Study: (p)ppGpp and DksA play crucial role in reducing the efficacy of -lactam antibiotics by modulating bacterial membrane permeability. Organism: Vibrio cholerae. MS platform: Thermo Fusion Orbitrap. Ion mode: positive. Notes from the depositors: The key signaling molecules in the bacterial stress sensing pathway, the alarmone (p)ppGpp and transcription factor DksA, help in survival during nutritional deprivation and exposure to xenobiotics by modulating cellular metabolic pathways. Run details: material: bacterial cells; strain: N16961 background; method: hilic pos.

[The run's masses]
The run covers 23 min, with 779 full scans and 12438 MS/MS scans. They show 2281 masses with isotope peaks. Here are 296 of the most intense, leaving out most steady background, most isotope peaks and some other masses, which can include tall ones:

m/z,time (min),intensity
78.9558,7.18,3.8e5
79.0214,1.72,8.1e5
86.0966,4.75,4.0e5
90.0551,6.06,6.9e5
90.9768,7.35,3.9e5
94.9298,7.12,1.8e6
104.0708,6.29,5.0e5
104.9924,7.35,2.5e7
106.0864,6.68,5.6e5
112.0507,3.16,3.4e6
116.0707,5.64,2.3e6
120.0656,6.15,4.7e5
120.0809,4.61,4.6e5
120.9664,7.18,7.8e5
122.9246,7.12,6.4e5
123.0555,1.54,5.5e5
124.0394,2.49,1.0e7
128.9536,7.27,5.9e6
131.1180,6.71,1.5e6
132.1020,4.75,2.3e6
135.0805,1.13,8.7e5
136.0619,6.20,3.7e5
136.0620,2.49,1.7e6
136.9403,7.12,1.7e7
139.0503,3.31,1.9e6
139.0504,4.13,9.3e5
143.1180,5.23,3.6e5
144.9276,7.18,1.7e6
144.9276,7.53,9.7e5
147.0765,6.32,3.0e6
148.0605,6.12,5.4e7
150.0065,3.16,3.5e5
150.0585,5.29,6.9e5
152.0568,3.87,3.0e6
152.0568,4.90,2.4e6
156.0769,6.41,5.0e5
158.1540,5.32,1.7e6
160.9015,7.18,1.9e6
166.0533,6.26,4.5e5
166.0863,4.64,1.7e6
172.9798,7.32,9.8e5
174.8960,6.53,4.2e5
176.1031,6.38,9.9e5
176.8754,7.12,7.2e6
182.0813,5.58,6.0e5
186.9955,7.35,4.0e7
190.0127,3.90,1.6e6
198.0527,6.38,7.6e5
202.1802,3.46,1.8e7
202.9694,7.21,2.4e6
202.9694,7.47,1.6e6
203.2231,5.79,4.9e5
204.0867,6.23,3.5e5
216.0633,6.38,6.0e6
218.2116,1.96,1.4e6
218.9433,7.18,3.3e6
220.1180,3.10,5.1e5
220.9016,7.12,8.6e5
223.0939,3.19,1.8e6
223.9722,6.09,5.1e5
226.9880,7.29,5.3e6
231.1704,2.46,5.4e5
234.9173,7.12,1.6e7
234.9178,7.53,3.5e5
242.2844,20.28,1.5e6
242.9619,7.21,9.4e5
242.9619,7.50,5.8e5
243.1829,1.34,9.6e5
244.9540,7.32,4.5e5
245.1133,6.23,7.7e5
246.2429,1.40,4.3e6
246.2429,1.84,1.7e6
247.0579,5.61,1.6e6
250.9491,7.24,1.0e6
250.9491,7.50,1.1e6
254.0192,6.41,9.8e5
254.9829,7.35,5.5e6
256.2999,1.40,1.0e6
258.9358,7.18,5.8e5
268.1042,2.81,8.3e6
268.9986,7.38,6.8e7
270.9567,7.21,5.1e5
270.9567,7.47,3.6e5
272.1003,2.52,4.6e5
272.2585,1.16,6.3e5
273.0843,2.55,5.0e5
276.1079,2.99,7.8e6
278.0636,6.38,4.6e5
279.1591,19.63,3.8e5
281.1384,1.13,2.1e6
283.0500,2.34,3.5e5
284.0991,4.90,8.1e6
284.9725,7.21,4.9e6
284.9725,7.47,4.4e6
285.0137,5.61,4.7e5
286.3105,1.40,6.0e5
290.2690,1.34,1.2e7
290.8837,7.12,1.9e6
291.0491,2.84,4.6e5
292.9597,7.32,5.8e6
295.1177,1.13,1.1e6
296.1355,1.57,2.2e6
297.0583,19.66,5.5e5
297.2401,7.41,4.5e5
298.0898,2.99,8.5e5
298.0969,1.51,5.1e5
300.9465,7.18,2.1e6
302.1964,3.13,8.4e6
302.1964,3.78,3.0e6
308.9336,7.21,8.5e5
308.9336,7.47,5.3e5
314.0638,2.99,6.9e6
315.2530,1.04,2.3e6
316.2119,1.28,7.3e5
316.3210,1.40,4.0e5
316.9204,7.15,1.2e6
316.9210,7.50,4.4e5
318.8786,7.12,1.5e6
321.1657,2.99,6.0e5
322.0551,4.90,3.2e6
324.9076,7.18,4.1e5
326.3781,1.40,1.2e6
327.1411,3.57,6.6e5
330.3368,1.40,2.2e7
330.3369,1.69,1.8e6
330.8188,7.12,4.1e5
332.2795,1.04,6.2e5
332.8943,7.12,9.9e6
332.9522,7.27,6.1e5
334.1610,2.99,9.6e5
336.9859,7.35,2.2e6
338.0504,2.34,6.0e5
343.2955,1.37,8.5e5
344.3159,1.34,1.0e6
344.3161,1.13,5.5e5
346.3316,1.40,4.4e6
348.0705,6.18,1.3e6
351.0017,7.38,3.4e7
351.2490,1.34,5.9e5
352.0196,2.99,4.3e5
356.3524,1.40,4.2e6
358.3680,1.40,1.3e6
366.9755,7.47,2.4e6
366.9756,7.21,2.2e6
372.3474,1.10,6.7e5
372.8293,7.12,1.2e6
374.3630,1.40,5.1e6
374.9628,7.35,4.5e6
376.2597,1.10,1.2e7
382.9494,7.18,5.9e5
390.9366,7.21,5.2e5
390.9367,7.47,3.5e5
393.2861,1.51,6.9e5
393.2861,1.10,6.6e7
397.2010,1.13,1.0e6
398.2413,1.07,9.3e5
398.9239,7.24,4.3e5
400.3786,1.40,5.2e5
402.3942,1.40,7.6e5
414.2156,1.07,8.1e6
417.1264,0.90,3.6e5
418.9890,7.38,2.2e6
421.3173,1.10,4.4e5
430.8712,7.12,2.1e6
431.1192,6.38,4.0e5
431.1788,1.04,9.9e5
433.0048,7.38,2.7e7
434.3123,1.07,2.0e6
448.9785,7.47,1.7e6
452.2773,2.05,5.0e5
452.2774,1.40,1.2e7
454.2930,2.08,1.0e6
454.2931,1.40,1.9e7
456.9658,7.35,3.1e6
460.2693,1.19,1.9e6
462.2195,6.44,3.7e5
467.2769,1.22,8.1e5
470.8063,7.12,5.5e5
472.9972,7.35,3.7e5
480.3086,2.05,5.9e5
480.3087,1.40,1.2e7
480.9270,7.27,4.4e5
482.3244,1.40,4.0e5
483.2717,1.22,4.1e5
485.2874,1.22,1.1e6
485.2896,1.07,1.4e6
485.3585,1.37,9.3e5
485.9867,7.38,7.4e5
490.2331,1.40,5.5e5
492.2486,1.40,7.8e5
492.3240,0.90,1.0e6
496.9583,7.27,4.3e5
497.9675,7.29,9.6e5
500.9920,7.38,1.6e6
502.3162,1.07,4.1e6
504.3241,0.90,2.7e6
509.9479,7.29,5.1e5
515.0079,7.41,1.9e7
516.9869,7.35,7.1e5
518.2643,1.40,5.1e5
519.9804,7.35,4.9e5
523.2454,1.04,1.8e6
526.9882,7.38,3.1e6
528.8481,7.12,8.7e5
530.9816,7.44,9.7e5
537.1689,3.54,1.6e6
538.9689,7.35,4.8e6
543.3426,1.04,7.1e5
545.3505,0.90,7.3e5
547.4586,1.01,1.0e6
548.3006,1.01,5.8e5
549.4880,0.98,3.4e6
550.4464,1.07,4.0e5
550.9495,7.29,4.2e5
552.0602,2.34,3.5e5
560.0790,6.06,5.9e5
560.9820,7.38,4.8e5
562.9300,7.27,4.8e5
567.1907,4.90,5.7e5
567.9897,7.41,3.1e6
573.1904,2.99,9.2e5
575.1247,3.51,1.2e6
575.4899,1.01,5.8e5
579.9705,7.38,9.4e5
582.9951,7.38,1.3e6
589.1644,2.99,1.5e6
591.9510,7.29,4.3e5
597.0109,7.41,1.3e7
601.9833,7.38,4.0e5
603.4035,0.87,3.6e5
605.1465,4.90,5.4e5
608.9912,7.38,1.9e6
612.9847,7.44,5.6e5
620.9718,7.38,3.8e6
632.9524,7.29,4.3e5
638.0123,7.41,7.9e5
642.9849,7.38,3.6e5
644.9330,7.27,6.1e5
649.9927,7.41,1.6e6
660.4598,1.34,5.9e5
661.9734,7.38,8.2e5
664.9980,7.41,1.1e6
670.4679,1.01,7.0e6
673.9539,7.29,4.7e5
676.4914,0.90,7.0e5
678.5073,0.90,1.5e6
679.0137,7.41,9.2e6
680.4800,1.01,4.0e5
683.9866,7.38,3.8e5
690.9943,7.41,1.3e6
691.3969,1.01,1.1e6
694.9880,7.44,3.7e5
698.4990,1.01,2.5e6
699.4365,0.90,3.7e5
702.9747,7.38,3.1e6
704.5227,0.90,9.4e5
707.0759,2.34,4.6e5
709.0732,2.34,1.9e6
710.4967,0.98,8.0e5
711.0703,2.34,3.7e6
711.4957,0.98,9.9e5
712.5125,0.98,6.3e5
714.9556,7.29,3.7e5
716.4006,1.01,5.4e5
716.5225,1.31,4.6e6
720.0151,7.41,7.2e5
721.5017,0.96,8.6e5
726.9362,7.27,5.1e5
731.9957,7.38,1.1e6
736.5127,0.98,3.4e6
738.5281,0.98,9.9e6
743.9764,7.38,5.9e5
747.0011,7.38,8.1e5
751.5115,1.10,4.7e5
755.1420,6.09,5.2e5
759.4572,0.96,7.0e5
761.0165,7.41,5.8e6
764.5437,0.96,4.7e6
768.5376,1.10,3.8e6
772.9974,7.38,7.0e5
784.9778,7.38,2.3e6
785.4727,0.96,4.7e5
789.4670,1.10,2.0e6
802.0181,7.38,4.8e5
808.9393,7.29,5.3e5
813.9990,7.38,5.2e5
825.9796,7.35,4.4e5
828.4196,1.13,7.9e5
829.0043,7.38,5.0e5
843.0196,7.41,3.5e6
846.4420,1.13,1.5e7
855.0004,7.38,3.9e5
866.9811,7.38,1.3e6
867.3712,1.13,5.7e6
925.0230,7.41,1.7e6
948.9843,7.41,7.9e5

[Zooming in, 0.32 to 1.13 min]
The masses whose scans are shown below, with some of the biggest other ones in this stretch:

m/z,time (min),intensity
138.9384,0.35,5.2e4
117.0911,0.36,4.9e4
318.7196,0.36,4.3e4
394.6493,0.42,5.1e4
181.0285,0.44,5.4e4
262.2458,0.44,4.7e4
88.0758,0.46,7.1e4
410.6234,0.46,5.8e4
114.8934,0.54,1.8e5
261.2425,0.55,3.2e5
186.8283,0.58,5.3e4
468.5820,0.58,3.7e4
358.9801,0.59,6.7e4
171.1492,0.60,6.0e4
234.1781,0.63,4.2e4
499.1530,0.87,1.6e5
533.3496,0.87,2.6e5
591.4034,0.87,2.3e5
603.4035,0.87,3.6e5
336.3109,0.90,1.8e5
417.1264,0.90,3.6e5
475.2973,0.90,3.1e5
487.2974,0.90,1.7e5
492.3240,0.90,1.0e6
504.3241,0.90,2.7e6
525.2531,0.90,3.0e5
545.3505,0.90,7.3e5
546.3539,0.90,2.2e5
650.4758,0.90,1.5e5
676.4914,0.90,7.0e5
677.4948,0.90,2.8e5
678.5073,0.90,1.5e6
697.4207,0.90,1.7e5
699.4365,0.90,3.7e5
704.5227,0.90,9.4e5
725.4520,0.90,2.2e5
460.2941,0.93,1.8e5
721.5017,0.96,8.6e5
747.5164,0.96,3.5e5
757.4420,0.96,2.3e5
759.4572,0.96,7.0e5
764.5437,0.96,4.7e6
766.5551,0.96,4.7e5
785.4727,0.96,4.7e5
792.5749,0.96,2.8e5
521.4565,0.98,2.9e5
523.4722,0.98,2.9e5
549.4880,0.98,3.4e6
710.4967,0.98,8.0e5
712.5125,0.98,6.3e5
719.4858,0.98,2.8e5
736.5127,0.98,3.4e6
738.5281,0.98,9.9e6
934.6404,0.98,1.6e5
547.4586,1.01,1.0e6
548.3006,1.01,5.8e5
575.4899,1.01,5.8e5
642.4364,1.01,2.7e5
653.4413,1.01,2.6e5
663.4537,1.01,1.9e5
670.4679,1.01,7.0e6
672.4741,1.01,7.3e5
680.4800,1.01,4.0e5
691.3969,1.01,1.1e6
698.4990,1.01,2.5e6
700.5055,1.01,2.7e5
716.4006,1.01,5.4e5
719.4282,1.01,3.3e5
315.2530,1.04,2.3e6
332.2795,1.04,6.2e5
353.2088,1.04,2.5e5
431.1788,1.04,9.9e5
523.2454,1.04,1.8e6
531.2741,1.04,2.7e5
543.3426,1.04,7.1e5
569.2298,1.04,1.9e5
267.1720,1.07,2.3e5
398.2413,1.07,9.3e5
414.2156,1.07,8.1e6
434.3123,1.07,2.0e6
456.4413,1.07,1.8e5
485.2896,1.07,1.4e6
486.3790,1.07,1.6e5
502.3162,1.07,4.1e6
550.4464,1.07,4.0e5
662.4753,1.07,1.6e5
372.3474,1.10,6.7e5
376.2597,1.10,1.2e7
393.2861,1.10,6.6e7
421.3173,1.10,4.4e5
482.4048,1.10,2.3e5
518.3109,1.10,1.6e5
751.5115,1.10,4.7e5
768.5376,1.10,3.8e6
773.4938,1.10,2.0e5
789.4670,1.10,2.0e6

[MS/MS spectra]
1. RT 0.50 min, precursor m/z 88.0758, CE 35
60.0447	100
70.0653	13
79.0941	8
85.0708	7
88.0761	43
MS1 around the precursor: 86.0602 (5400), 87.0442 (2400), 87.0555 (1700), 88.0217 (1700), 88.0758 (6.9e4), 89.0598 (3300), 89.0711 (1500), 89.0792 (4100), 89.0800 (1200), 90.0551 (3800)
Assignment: Likely formula C4H9NO ([M+H]+, ion C4H10NO+). Confidence 0.83.
Peaks:
88.0761 precursor
70.0653 C4H8N+ (H2O lost)
60.0447 C2H6NO+ (C2H4 lost)

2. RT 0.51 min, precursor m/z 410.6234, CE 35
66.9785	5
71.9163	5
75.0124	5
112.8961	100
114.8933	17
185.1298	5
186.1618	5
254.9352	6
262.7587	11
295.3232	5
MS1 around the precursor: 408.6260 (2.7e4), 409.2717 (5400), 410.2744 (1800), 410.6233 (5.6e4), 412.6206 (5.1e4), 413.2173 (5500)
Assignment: Likely inorganic or metal-containing ion. A better scan would help confirm this. Confidence 0.78.

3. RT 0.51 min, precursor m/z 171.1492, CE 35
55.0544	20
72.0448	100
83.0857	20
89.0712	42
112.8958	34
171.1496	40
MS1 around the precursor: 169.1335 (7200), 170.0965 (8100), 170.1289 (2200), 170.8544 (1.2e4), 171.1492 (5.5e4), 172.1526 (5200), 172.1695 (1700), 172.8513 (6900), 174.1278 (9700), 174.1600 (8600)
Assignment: Tentatively 3-Cyclohexyl-1,1-dimethylurea, CN(C)C(=O)NC1CCCCC1 (C9H18N2O, [M+H]+). Confidence 0.60.
Candidates for C9H18N2O [M+H]+, with the chance of each:
3-Cyclohexyl-1,1-dimethylurea, CN(C)C(=O)NC1CCCCC1 (60%)
N,N,4,4,6-pentamethyl-5,6-dihydro-1,3-oxazin-2-amine, CC1CC(C)(C)N=C(N(C)C)O1 (5%)
something else (35%)
Peaks:
171.1496 precursor
89.0712 C3H9N2O+ (C6H10 lost)
83.0857 C6H11+ (C3H8N2O lost)
72.0448 C3H6NO+ (C6H13N lost)
55.0544 C4H7+ (C5H12N2O lost)

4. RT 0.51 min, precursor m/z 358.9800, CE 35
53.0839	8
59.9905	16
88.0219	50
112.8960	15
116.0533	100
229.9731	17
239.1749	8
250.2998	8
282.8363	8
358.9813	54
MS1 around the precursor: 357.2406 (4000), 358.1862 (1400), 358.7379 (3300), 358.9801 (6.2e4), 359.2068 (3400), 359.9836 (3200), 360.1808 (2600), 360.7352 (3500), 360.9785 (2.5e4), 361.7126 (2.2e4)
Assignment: Reads as aluminium adduct ion (AlC15H8O7S+). Confidence 0.62.

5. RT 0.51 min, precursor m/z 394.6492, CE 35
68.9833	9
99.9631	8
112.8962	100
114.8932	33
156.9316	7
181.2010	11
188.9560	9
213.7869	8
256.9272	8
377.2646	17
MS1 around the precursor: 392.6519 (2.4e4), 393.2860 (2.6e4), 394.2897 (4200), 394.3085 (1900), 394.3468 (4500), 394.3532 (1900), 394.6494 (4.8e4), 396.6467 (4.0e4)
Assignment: Likely inorganic or metal-containing ion. A better scan would help confirm this. Confidence 0.78.

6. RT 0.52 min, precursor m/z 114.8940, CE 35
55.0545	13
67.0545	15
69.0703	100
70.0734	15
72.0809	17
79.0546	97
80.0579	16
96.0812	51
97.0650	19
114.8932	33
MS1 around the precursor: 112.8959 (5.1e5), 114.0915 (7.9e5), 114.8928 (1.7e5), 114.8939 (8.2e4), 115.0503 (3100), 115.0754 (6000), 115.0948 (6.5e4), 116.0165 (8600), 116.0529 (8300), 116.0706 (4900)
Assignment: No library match. Formula: undetermined. The spectrum may be mixed.

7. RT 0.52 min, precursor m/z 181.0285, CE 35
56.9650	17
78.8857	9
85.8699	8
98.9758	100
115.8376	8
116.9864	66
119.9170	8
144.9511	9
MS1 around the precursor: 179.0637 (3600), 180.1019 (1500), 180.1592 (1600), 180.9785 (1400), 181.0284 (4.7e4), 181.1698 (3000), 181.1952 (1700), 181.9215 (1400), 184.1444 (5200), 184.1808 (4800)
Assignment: Likely inorganic or metal-containing ion. Confidence 0.80.

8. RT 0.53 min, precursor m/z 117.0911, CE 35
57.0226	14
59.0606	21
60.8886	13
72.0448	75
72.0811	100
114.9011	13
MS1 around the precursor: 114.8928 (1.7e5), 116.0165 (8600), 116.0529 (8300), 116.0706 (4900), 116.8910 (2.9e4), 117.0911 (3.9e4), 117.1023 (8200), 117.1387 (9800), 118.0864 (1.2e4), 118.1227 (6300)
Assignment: Best ion formula, uncertain: C6H13O2+. May be an in-source fragment. Much of the strong signal is not assigned to this ion. The spectrum may be mixed.

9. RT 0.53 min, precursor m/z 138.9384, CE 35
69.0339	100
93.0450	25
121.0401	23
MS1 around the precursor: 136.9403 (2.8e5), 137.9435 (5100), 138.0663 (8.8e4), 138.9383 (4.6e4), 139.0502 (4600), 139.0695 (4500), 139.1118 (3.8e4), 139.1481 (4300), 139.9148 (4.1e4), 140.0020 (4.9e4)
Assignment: Best ion formula, uncertain: C4HClNaS+. A better scan would help confirm this. Much of the strong signal is not assigned to this ion. The spectrum may be mixed.

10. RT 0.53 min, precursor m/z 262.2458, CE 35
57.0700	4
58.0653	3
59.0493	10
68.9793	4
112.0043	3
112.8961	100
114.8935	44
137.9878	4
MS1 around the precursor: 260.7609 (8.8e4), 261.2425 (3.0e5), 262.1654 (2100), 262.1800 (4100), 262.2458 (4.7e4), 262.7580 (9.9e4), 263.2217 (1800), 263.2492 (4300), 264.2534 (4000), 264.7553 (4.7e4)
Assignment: Composition C15H33O3+; not identified further. What was isolated is the M+1 isotope of that ion. The spectrum may be mixed.

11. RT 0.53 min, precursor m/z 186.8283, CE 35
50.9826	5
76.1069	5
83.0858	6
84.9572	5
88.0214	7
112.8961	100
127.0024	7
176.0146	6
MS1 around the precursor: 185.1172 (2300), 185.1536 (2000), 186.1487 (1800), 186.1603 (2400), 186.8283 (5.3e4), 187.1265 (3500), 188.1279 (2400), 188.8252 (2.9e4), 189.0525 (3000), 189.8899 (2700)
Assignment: Likely inorganic or metal-containing ion. A better scan would help confirm this. Confidence 0.78.

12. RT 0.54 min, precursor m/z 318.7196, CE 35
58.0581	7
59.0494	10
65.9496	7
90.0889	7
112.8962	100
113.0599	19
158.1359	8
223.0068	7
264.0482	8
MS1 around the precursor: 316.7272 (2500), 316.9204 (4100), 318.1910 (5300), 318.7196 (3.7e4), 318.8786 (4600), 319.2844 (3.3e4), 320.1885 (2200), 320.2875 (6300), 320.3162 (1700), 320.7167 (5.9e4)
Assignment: Likely inorganic or metal-containing ion. Confidence 0.80. The spectrum may be mixed.

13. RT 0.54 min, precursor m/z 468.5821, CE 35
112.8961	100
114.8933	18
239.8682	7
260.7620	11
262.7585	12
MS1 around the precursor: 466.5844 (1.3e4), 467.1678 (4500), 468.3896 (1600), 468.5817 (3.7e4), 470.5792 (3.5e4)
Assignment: Likely inorganic or metal-containing ion. Confidence 0.80.

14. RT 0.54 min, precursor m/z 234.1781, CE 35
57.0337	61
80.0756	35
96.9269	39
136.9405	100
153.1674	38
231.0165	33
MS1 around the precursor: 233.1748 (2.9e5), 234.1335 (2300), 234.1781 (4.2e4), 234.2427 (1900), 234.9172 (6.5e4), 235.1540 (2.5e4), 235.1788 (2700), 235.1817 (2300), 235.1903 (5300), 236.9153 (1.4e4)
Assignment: Composition C12H25O4+; not identified further. What was isolated is the M+1 isotope of that ion. The spectrum may be mixed.

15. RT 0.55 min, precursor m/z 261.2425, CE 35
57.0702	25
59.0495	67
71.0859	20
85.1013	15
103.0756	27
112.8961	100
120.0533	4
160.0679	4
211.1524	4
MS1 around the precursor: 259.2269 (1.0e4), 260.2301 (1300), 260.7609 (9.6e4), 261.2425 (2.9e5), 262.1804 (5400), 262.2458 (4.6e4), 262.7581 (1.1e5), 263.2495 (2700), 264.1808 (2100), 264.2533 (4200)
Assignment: Likely formula C15H32O3 ([M+H]+, ion C15H33O3+). Confidence 0.95.
Candidates for C15H32O3 [M+H]+, with the chance of each:
1-[2-(2-methoxyethoxy)ethoxy]decane, CCCCCCCCCCOCCOCCOC (45%)
something else (55%)
Peaks:
103.0756 C5H11O2+ (C10H22O lost)
85.1013 C6H13+ (C9H20O3 lost)
71.0859 C5H11+ (C10H22O3 lost)
59.0495 C3H7O+
57.0702 C4H9+

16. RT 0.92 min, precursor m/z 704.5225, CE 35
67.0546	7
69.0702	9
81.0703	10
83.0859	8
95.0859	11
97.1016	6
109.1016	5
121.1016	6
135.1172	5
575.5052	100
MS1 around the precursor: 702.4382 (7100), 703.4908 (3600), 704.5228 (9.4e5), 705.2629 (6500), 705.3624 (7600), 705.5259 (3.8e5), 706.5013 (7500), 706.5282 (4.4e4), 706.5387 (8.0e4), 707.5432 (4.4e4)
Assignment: Composition C38H75NO8P+; not identified further. Confidence 1.00.
Peaks:
575.5052 C37H67O4+
135.1172 C10H15+
121.1016 C9H13+
109.1016 C8H13+
97.1016 C7H13+
95.0859 C7H11+
83.0859 C6H11+
81.0703 C6H9+
69.0702 C5H9+
67.0546 C5H7+

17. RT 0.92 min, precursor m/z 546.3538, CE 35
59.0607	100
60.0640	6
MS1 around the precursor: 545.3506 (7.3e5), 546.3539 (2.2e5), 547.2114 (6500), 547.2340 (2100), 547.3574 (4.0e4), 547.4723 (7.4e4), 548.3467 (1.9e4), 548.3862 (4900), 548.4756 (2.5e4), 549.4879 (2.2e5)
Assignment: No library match. Candidate ion formulas, none certain: C30H48N3O6+ 0.40.

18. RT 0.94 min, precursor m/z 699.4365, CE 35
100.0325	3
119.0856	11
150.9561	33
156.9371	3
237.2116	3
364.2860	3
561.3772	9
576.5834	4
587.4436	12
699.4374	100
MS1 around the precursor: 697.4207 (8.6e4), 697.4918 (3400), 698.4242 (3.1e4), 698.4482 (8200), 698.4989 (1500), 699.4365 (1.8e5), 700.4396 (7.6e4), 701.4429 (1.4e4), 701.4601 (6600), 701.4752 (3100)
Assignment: Tentatively CCCCCCC=CCCCCCCCC(=O)OC(COC(=O)CCCCCCCCCCCCCCC)COP(=O)(O)OC or a related isomer (C36H69O8P, [M+K]+). Confidence 0.62. Likely class: Glycerophospholipids. This ion alone may not settle the call.
Peaks:
699.4374 precursor
150.9561 CH5KO4P+
119.0856 C9H11+

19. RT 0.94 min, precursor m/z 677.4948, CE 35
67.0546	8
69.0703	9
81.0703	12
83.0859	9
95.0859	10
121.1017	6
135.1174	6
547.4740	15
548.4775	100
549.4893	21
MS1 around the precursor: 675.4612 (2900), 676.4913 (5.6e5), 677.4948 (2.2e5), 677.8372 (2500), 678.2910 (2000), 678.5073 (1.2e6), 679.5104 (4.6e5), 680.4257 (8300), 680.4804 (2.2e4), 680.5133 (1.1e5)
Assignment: Composition C36H71NO8P+; not identified further. What was isolated is the M+1 isotope of that ion.

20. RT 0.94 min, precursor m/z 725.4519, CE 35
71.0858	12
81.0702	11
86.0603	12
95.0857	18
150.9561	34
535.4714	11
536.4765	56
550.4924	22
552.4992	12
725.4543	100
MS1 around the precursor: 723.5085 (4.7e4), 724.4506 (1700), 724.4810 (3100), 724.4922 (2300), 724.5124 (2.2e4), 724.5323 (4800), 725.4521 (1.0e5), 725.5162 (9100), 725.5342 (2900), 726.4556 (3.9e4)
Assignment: Composition C38H71KO8P+; not identified further. This ion alone may not settle the call.

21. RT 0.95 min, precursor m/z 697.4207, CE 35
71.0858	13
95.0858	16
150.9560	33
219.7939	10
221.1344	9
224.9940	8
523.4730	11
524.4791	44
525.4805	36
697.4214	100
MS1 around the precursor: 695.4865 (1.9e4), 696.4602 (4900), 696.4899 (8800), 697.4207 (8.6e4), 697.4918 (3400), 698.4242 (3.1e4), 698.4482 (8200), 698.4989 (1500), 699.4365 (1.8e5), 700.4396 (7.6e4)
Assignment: Composition C36H67KO8P+; not identified further. Confidence 0.95. Likely class: Glycerophospholipids. This ion alone may not settle the call.
Peaks:
697.4214 precursor
523.4730 C33H63O4+ (C3H4KO4P lost)
224.9940 C4H11KO6P+
150.9560 CH5KO4P+
95.0858 C7H11+
71.0858 C5H11+

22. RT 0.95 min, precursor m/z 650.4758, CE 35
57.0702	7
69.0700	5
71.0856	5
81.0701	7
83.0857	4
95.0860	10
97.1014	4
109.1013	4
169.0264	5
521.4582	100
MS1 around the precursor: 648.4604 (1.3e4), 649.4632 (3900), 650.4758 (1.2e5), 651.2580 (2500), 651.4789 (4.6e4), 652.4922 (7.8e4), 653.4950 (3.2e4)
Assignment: Composition C34H69NO8P+; not identified further. Confidence 0.98.
Peaks:
521.4582 C33H61O4+
169.0264 C4H10O5P+
109.1013 C8H13+
95.0860 C7H11+
83.0857 C6H11+
81.0701 C6H9+
71.0856 C5H11+
69.0700 C5H9+
57.0702 C4H9+

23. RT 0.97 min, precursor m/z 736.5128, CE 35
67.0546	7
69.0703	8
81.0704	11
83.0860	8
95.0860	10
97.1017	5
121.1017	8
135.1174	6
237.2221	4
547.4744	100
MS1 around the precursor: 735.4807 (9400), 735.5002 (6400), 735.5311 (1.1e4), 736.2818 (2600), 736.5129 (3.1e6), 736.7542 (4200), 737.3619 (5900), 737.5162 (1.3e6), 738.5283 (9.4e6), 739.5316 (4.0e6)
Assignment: Lipid: PG 32:2 (C38H71O10P, [M+NH4]+). Sum composition; the individual chains are not resolved.
Peaks:
547.4744 C35H63O4+
237.2221 C16H29O+
135.1174 C10H15+
121.1017 C9H13+
97.1017 C7H13+
95.0860 C7H11+
83.0860 C6H11+
81.0704 C6H9+
69.0703 C5H9+
67.0546 C5H7+

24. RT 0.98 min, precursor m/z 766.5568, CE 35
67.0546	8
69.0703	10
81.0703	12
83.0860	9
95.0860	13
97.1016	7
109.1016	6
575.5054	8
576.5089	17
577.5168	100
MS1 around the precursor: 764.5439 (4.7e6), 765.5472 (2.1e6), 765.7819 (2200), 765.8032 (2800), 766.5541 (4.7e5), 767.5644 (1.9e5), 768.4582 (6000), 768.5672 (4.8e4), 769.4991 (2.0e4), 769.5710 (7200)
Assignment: Composition C40H81NO10P+; not identified further.

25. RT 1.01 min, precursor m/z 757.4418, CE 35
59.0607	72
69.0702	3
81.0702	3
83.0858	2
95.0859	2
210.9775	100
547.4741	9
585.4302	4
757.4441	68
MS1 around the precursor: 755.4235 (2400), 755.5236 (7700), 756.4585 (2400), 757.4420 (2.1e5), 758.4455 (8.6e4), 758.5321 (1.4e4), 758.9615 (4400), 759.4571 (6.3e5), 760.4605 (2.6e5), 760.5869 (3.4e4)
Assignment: Appears at about the same time as scan 23, and together they fit one molecule, C38H71O10P, as [M+NH4]+ there and [M+K]+ here. The ion is then C38H71KO10P+.
Peaks:
757.4441 precursor
547.4741 C35H63O4+
210.9775 C3H9KO6P+

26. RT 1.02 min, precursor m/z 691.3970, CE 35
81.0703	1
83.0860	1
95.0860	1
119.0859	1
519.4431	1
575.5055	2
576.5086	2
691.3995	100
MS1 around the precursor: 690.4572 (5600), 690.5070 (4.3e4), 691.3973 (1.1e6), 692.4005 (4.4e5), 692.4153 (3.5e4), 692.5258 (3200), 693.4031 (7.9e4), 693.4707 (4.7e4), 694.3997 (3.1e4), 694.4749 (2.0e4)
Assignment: Best ion formula, uncertain: C40H60KO7+. This ion alone may not settle the call.

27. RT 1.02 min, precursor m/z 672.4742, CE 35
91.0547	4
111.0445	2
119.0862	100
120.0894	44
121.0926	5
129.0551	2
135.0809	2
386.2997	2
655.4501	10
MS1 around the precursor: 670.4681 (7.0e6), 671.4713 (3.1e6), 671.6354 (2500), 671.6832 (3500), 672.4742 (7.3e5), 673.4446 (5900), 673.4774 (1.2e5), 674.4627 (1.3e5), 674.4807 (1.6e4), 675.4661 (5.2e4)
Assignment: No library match. Candidate ion formulas, none certain: C42H62N3O4+ 0.13.

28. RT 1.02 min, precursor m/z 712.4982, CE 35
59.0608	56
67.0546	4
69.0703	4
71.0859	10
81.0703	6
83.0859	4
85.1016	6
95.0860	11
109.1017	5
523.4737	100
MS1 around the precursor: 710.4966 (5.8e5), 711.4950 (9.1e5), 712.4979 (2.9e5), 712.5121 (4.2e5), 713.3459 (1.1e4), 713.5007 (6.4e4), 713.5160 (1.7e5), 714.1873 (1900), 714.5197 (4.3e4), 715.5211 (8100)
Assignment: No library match. Formula: undetermined. The spectrum may be mixed.

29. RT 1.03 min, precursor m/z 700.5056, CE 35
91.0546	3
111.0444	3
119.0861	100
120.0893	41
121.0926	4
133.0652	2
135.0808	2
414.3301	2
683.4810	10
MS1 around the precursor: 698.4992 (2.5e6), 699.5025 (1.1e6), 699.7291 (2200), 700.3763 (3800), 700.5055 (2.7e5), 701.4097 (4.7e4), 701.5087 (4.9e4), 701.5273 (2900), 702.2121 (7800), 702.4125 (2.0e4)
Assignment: Best ion formula, uncertain: C42H68NO7+. What was isolated is the M+2 isotope of that ion. Confidence 0.63.

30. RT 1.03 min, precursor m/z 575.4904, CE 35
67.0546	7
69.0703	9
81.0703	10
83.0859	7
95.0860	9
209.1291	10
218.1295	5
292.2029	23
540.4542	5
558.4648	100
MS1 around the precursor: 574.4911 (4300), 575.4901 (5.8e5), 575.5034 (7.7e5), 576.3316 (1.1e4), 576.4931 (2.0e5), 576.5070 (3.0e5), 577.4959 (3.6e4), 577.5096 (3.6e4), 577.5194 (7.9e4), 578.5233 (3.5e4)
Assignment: Likely formula C34H59N3O3 ([M+NH4]+, ion C34H63N4O3+). Confidence 0.80. The spectrum may be mixed.
Candidates for C34H59N3O3 [M+NH4]+, with the chance of each:
CCCCCCCCCCCCCCCCCC(=O)Nc1cc(NC(=O)C(C)(C)C)cc(NC(=O)C(C)(C)C)c1 (in silico) (10%)
something else (90%)
Peaks:
558.4648 C34H60N3O3+ (NH3 lost)
540.4542 C34H58N3O2+ (H2O + NH3 lost)
292.2029 C16H26N3O2+
218.1295 C12H16N3O+
209.1291 C11H17N2O2+
95.0860 C7H11+
83.0859 C6H11+
81.0703 C6H9+
69.0703 C5H9+
67.0546 C5H7+

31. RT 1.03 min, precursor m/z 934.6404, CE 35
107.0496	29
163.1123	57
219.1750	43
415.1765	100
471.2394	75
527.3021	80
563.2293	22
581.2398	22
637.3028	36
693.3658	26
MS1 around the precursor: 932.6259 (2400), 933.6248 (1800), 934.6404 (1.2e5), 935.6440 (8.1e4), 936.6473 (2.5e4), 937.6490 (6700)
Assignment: Likely CC(C)(C)c1cc(CCC(=O)OCC(CO)(COC(=O)CCc2cc(C(C)(C)C)c(O)c(C(C)(C)C)c2)COC(=O)CCc2cc(C(C)(C)C)c(O)c(C(C)(C)C)c2)cc(C(C)(C)C)c1O (C56H84O10, [M+NH4]+). Confidence 0.75.
Candidates for C56H84O10 [M+NH4]+, with the chance of each:
CC(C)(C)c1cc(CCC(=O)OCC(CO)(COC(=O)CCc2cc(C(C)(C)C)c(O)c(C(C)(C)C)c2)COC(=O)CCc2cc(C(C)(C)C)c(O)c(C(C)(C)C)c2)cc(C(C)(C)C)c1O (75%)
something else (25%)
Peaks:
693.3658 C40H53O10+
637.3028 C36H45O10+
581.2398 C32H37O10+
527.3021 C31H43O7+
471.2394 C27H35O7+
415.1765 C23H27O7+
219.1750 C15H23O+
163.1123 C11H15O+
107.0496 C7H7O+ hydroxybenzyl

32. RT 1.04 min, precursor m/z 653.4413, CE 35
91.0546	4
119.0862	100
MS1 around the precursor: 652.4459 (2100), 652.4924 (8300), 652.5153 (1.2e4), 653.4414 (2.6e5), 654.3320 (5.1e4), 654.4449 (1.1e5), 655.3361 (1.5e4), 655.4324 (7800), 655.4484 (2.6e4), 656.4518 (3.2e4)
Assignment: Elutes with scan 26, and the two masses fit one molecule, C40H60O7, as [M+K]+ there and [M+H]+ here. The ion is then C40H61O7+.
Peaks:
119.0862 C9H11+

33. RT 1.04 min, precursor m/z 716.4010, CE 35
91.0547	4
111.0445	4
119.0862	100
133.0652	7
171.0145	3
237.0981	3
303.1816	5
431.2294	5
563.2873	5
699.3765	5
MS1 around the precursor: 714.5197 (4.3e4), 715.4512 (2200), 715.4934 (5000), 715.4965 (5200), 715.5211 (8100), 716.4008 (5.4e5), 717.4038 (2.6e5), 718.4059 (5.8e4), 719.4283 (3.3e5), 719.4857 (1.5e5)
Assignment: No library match. Candidate ion formulas, none certain: C39H58NO11+ 0.89. If right, neutral C39H54O11, [M+NH4]+. Under C39H58NO11+: fragments: 699.3765 C39H55O11+, 563.2873 C30H43O10+, 431.2294 C21H35O9+, 303.1816 C15H27O6+, 133.0652 C9H9O+, 119.0862 C9H11+.

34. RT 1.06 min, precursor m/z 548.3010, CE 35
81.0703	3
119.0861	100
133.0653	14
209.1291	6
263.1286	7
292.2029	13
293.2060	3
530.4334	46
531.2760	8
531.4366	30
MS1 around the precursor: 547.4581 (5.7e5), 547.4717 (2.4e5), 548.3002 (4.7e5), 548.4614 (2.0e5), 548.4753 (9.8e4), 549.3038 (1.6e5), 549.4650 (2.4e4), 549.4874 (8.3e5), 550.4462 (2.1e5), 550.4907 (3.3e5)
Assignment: Best ion formula, uncertain: C25H46N3O8S+. The call may need more than this one scan. Confidence 0.62.
Candidates for C25H45N3O8S [M+H]+, with the chance of each:
CCCCCCCCCCCCOC(=O)CCSCC(NC(=O)CCC(N)C(=O)O)C(=O)NCC(=O)O (in silico) (11%)
something else (89%)
Peaks:
531.2760 C25H43N2O8S+ (NH3 lost)
292.2029 C16H26N3O2+
263.1286 C15H19O4+
209.1291 C11H17N2O2+
133.0653 C9H9O+
119.0861 C9H11+

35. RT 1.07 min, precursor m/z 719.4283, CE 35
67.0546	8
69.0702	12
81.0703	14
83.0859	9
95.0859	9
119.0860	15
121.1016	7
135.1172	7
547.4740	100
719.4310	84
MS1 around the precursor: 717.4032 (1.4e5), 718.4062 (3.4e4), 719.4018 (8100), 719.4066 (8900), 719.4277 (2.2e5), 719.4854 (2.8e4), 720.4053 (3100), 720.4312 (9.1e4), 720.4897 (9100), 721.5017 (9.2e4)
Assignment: Best ion formula, uncertain: C42H64KO7+. This ion alone may not settle the call.

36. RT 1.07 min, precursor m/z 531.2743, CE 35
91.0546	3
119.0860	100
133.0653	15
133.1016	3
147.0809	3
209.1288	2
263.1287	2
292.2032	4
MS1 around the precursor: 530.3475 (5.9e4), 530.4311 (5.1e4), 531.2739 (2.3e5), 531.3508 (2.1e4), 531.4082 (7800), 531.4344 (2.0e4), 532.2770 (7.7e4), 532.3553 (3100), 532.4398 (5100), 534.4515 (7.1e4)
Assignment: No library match. Candidate ion formulas, none certain: C33H39O6+ 0.78; C25H43N2O8S+ 0.21. Under C33H39O6+: peaks explained: 133.0653 C9H9O+, 119.0860 C9H11+.

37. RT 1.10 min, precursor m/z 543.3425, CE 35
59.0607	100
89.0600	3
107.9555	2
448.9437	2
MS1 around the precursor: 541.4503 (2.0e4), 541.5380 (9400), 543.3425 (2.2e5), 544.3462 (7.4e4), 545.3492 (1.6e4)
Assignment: Best ion formula, uncertain: C31H47N2O6+. This ion alone may not settle the call. Confidence 0.80.
Peaks:
59.0607 C2H7N2+

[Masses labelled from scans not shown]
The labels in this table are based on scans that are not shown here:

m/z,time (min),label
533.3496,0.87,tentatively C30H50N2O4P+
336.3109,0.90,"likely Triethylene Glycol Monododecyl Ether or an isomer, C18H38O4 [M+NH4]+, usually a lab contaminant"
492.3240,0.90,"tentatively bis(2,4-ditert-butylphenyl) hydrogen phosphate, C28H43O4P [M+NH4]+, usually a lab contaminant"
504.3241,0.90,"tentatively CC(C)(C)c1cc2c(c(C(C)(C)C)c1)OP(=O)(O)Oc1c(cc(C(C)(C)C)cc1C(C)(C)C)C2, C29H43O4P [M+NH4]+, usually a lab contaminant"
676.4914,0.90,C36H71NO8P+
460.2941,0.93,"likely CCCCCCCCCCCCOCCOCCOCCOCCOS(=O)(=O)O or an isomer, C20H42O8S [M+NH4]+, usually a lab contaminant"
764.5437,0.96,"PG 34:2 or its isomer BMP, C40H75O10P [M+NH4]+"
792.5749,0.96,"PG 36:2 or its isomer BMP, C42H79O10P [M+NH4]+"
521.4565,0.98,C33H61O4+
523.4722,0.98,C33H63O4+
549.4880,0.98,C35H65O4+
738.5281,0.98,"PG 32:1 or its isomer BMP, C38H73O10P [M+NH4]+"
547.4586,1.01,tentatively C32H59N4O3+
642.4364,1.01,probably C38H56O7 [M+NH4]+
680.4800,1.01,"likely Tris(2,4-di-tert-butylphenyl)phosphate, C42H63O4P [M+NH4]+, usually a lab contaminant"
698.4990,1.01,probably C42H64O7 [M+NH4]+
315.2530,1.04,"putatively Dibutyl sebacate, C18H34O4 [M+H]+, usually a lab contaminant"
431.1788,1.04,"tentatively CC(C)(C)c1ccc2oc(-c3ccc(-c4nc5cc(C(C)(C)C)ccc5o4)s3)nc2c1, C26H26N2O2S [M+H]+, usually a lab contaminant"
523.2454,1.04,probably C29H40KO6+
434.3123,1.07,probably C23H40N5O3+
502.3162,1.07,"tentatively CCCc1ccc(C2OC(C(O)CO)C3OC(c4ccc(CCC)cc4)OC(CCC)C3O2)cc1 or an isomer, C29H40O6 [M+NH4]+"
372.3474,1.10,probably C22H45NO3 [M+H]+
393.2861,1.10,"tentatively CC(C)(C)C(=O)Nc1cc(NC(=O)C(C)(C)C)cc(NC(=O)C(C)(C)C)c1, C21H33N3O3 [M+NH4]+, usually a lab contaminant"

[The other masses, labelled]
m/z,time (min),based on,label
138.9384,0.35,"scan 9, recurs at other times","tentatively C4HClNaS+ (the spectrum may be mixed) (perhaps background, or a peak's tail)"
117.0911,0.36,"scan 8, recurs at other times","tentatively C6H13O2+ (the spectrum may be mixed) (perhaps background, or a peak's tail)"
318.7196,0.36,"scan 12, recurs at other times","probably an inorganic or metal-containing ion (perhaps background, or a peak's tail)"
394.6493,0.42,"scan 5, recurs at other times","probably an inorganic or metal-containing ion (perhaps background, or a peak's tail)"
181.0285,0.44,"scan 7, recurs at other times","probably an inorganic or metal-containing ion (perhaps background, or a peak's tail)"
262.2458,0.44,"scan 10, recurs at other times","perhaps an isotope peak of C15H33O3+ (perhaps background, or a peak's tail)"
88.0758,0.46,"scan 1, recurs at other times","probably C4H9NO [M+H]+ (perhaps background, or a peak's tail)"
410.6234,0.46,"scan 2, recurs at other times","probably an inorganic or metal-containing ion (perhaps background, or a peak's tail)"
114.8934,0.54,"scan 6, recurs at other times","no label (perhaps background, or a peak's tail)"
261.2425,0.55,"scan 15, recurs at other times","probably C15H32O3 [M+H]+ (perhaps background, or a peak's tail)"
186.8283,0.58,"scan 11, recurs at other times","probably an inorganic or metal-containing ion (perhaps background, or a peak's tail)"
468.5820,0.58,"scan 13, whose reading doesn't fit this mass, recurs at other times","no label (perhaps background, or a peak's tail)"
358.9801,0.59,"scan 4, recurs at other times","probably an aluminium adduct ion (perhaps background, or a peak's tail)"
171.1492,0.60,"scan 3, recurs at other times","tentatively 3-Cyclohexyl-1,1-dimethylurea, C9H18N2O [M+H]+ (perhaps background, or a peak's tail)"
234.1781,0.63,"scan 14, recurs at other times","perhaps an isotope peak of C12H25O4+ (perhaps background, or a peak's tail)"
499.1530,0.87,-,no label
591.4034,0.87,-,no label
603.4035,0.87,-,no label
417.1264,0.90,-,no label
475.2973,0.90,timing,"probably [M+H]+ of the molecule that gives 492.3240 (C28H43O4P), usually a lab contaminant"
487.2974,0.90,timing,"probably [M+H]+ of the molecule that gives 504.3241 (C29H43O4P), usually a lab contaminant"
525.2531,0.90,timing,"probably [M+K]+ of the molecule that gives 504.3241 (C29H43O4P), usually a lab contaminant"
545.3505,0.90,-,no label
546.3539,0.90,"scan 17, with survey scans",probably an isotope peak of 545.3505
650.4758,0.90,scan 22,C34H69NO8P+
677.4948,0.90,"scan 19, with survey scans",probably an isotope peak of 676.4914
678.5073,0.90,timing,probably [M+NH4]+ of the molecule that gives 699.4365 (C36H69O8P)
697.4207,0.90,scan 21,probably C36H67KO8P+
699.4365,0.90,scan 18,"tentatively CCCCCCC=CCCCCCCCC(=O)OC(COC(=O)CCCCCCCCCCCCCCC)COP(=O)(O)OC or an isomer, C36H69O8P [M+K]+"
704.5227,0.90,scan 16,C38H75NO8P+
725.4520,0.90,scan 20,probably C38H71KO8P+
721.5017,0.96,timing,probably [M+H]+ of the molecule that gives 738.5281 (PG 32:1 or its isomer BMP)
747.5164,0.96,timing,probably [M+H]+ of the molecule that gives 764.5437 (PG 34:2 or its isomer BMP)
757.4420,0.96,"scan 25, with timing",probably [M+K]+ of the molecule that gives 736.5127 (PG 32:2 or its isomer BMP)
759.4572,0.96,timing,probably [M+K]+ of the molecule that gives 738.5281 (PG 32:1 or its isomer BMP)
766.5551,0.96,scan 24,probably C40H81NO10P+
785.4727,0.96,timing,probably [M+K]+ of the molecule that gives 764.5437 (PG 34:2 or its isomer BMP)
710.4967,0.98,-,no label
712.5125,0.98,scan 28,no label
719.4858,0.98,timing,probably [M+H]+ of the molecule that gives 736.5127 (PG 32:2 or its isomer BMP)
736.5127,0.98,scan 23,"PG 32:2 or its isomer BMP, C38H71O10P [M+NH4]+"
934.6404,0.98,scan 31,"likely CC(C)(C)c1cc(CCC(=O)OCC(CO)(COC(=O)CCc2cc(C(C)(C)C)c(O)c(C(C)(C)C)c2)COC(=O)CCc2cc(C(C)(C)C)c(O)c(C(C)(C)C)c2)cc(C(C)(C)C)c1O, C56H84O10 [M+NH4]+, usually a lab contaminant"
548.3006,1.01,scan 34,tentatively C25H46N3O8S+
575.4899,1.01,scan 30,probably C34H59N3O3 [M+NH4]+ (the spectrum may be mixed)
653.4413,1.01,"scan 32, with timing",probably [M+H]+ of the molecule that gives 691.3969 (tentatively C40H60O7)
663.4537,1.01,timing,"probably [M+H]+ of the molecule that gives 680.4800 (likely Tris(2,4-di-tert-butylphenyl)phosphate), usually a lab contaminant"
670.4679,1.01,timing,probably [M+NH4]+ of the molecule that gives 691.3969 (tentatively C40H60O7)
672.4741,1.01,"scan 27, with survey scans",probably an isotope peak of 670.4679
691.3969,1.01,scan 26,"tentatively C40H60KO7+, which with 653.4413 and 670.4679 fits [M+K]+ of C40H60O7"
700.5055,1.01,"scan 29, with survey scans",probably an isotope peak of 698.4990
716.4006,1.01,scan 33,no label
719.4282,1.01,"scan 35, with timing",probably [M+K]+ of the molecule that gives 698.4990 (C42H64O7)
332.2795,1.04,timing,"probably [M+NH4]+ of the molecule that gives 315.2530 (putatively Dibutyl sebacate), usually a lab contaminant"
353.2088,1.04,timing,"probably [M+K]+ of the molecule that gives 315.2530 (putatively Dibutyl sebacate), usually a lab contaminant"
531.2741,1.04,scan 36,no label
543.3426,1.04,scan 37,tentatively C31H47N2O6+
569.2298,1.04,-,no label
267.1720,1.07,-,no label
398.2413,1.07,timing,"probably [M+Na]+ of the molecule that gives 393.2861 (C21H33N3O3), usually a lab contaminant"
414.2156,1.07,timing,"probably [M+K]+ of the molecule that gives 393.2861 (C21H33N3O3), usually a lab contaminant"
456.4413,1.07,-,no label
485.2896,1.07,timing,probably [M+H]+ of the molecule that gives 502.3162 (C29H40O6)
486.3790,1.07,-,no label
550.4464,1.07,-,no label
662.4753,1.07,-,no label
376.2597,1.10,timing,"probably [M+H]+ of the molecule that gives 393.2861 (C21H33N3O3), usually a lab contaminant"
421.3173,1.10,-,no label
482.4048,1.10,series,"likely an ethoxylated polymer, one of a series with steps of C2H4O"
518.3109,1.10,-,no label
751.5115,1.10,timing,"probably [2M+H]+ of the molecule that gives 393.2861 (C21H33N3O3), usually a lab contaminant"
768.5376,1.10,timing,"probably [2M+NH4]+ of the molecule that gives 393.2861 (C21H33N3O3), usually a lab contaminant"
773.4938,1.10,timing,"probably [2M+Na]+ of the molecule that gives 393.2861 (C21H33N3O3), usually a lab contaminant"
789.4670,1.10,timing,"probably [2M+K]+ of the molecule that gives 393.2861 (C21H33N3O3), usually a lab contaminant"

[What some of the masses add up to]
- At 0.90 min, 2 masses probably come from one molecule, tentatively CCCCCCC=CCCCCCCCC(=O)OC(COC(=O)CCCCCCCCCCCCCCC)COP(=O)(O)OC or an isomer (C36H69O8P): 699.4365 [M+K]+ and 678.5073 [M+NH4]+.
- At 0.90 min, 3 masses probably come from one molecule, tentatively CC(C)(C)c1cc2c(c(C(C)(C)C)c1)OP(=O)(O)Oc1c(cc(C(C)(C)C)cc1C(C)(C)C)C2 (C29H43O4P), usually a lab contaminant: 504.3241 [M+NH4]+, 487.2974 [M+H]+ and 525.2531 [M+K]+.
- At 0.90 min, 2 masses probably come from one molecule, tentatively bis(2,4-ditert-butylphenyl) hydrogen phosphate (C28H43O4P), usually a lab contaminant: 492.3240 [M+NH4]+ and 475.2973 [M+H]+.
- At 0.96 min, 3 masses probably come from one molecule, PG 34:2 or its isomer BMP (C40H75O10P): 764.5437 [M+NH4]+, 747.5164 [M+H]+ and 785.4727 [M+K]+.
- At 0.98 min, 3 masses probably come from one molecule, PG 32:2 or its isomer BMP (C38H71O10P): 736.5127 [M+NH4]+, 719.4858 [M+H]+ and 757.4420 [M+K]+.
- At 0.98 min, 3 masses probably come from one molecule, PG 32:1 or its isomer BMP (C38H73O10P): 738.5281 [M+NH4]+, 721.5017 [M+H]+ and 759.4572 [M+K]+.
- At 1.01 min, 2 masses probably come from one molecule, likely Tris(2,4-di-tert-butylphenyl)phosphate (C42H63O4P), usually a lab contaminant: 680.4800 [M+NH4]+ and 663.4537 [M+H]+.
- At 1.01 min, 2 masses probably come from one molecule, C42H64O7: 698.4990 [M+NH4]+ and 719.4282 [M+K]+.
- At 1.01 min, 3 masses probably come from one molecule, C40H60O7: 691.3969 [M+K]+, 653.4413 [M+H]+ and 670.4679 [M+NH4]+.
- At 1.04 min, 3 masses probably come from one molecule, putatively Dibutyl sebacate (C18H34O4), usually a lab contaminant: 315.2530 [M+H]+, 332.2795 [M+NH4]+ and 353.2088 [M+K]+.
- At 1.07 min, 2 masses probably come from one molecule, tentatively CCCc1ccc(C2OC(C(O)CO)C3OC(c4ccc(CCC)cc4)OC(CCC)C3O2)cc1 or an isomer (C29H40O6): 502.3162 [M+NH4]+ and 485.2896 [M+H]+.
- At 1.10 min, 8 masses probably come from one molecule, tentatively CC(C)(C)C(=O)Nc1cc(NC(=O)C(C)(C)C)cc(NC(=O)C(C)(C)C)c1 (C21H33N3O3), usually a lab contaminant: 393.2861 [M+NH4]+, 376.2597 [M+H]+, 398.2413 [M+Na]+, 414.2156 [M+K]+, 751.5115 [2M+H]+, 773.4938 [2M+Na]+, 768.5376 [2M+NH4]+ and 789.4670 [2M+K]+.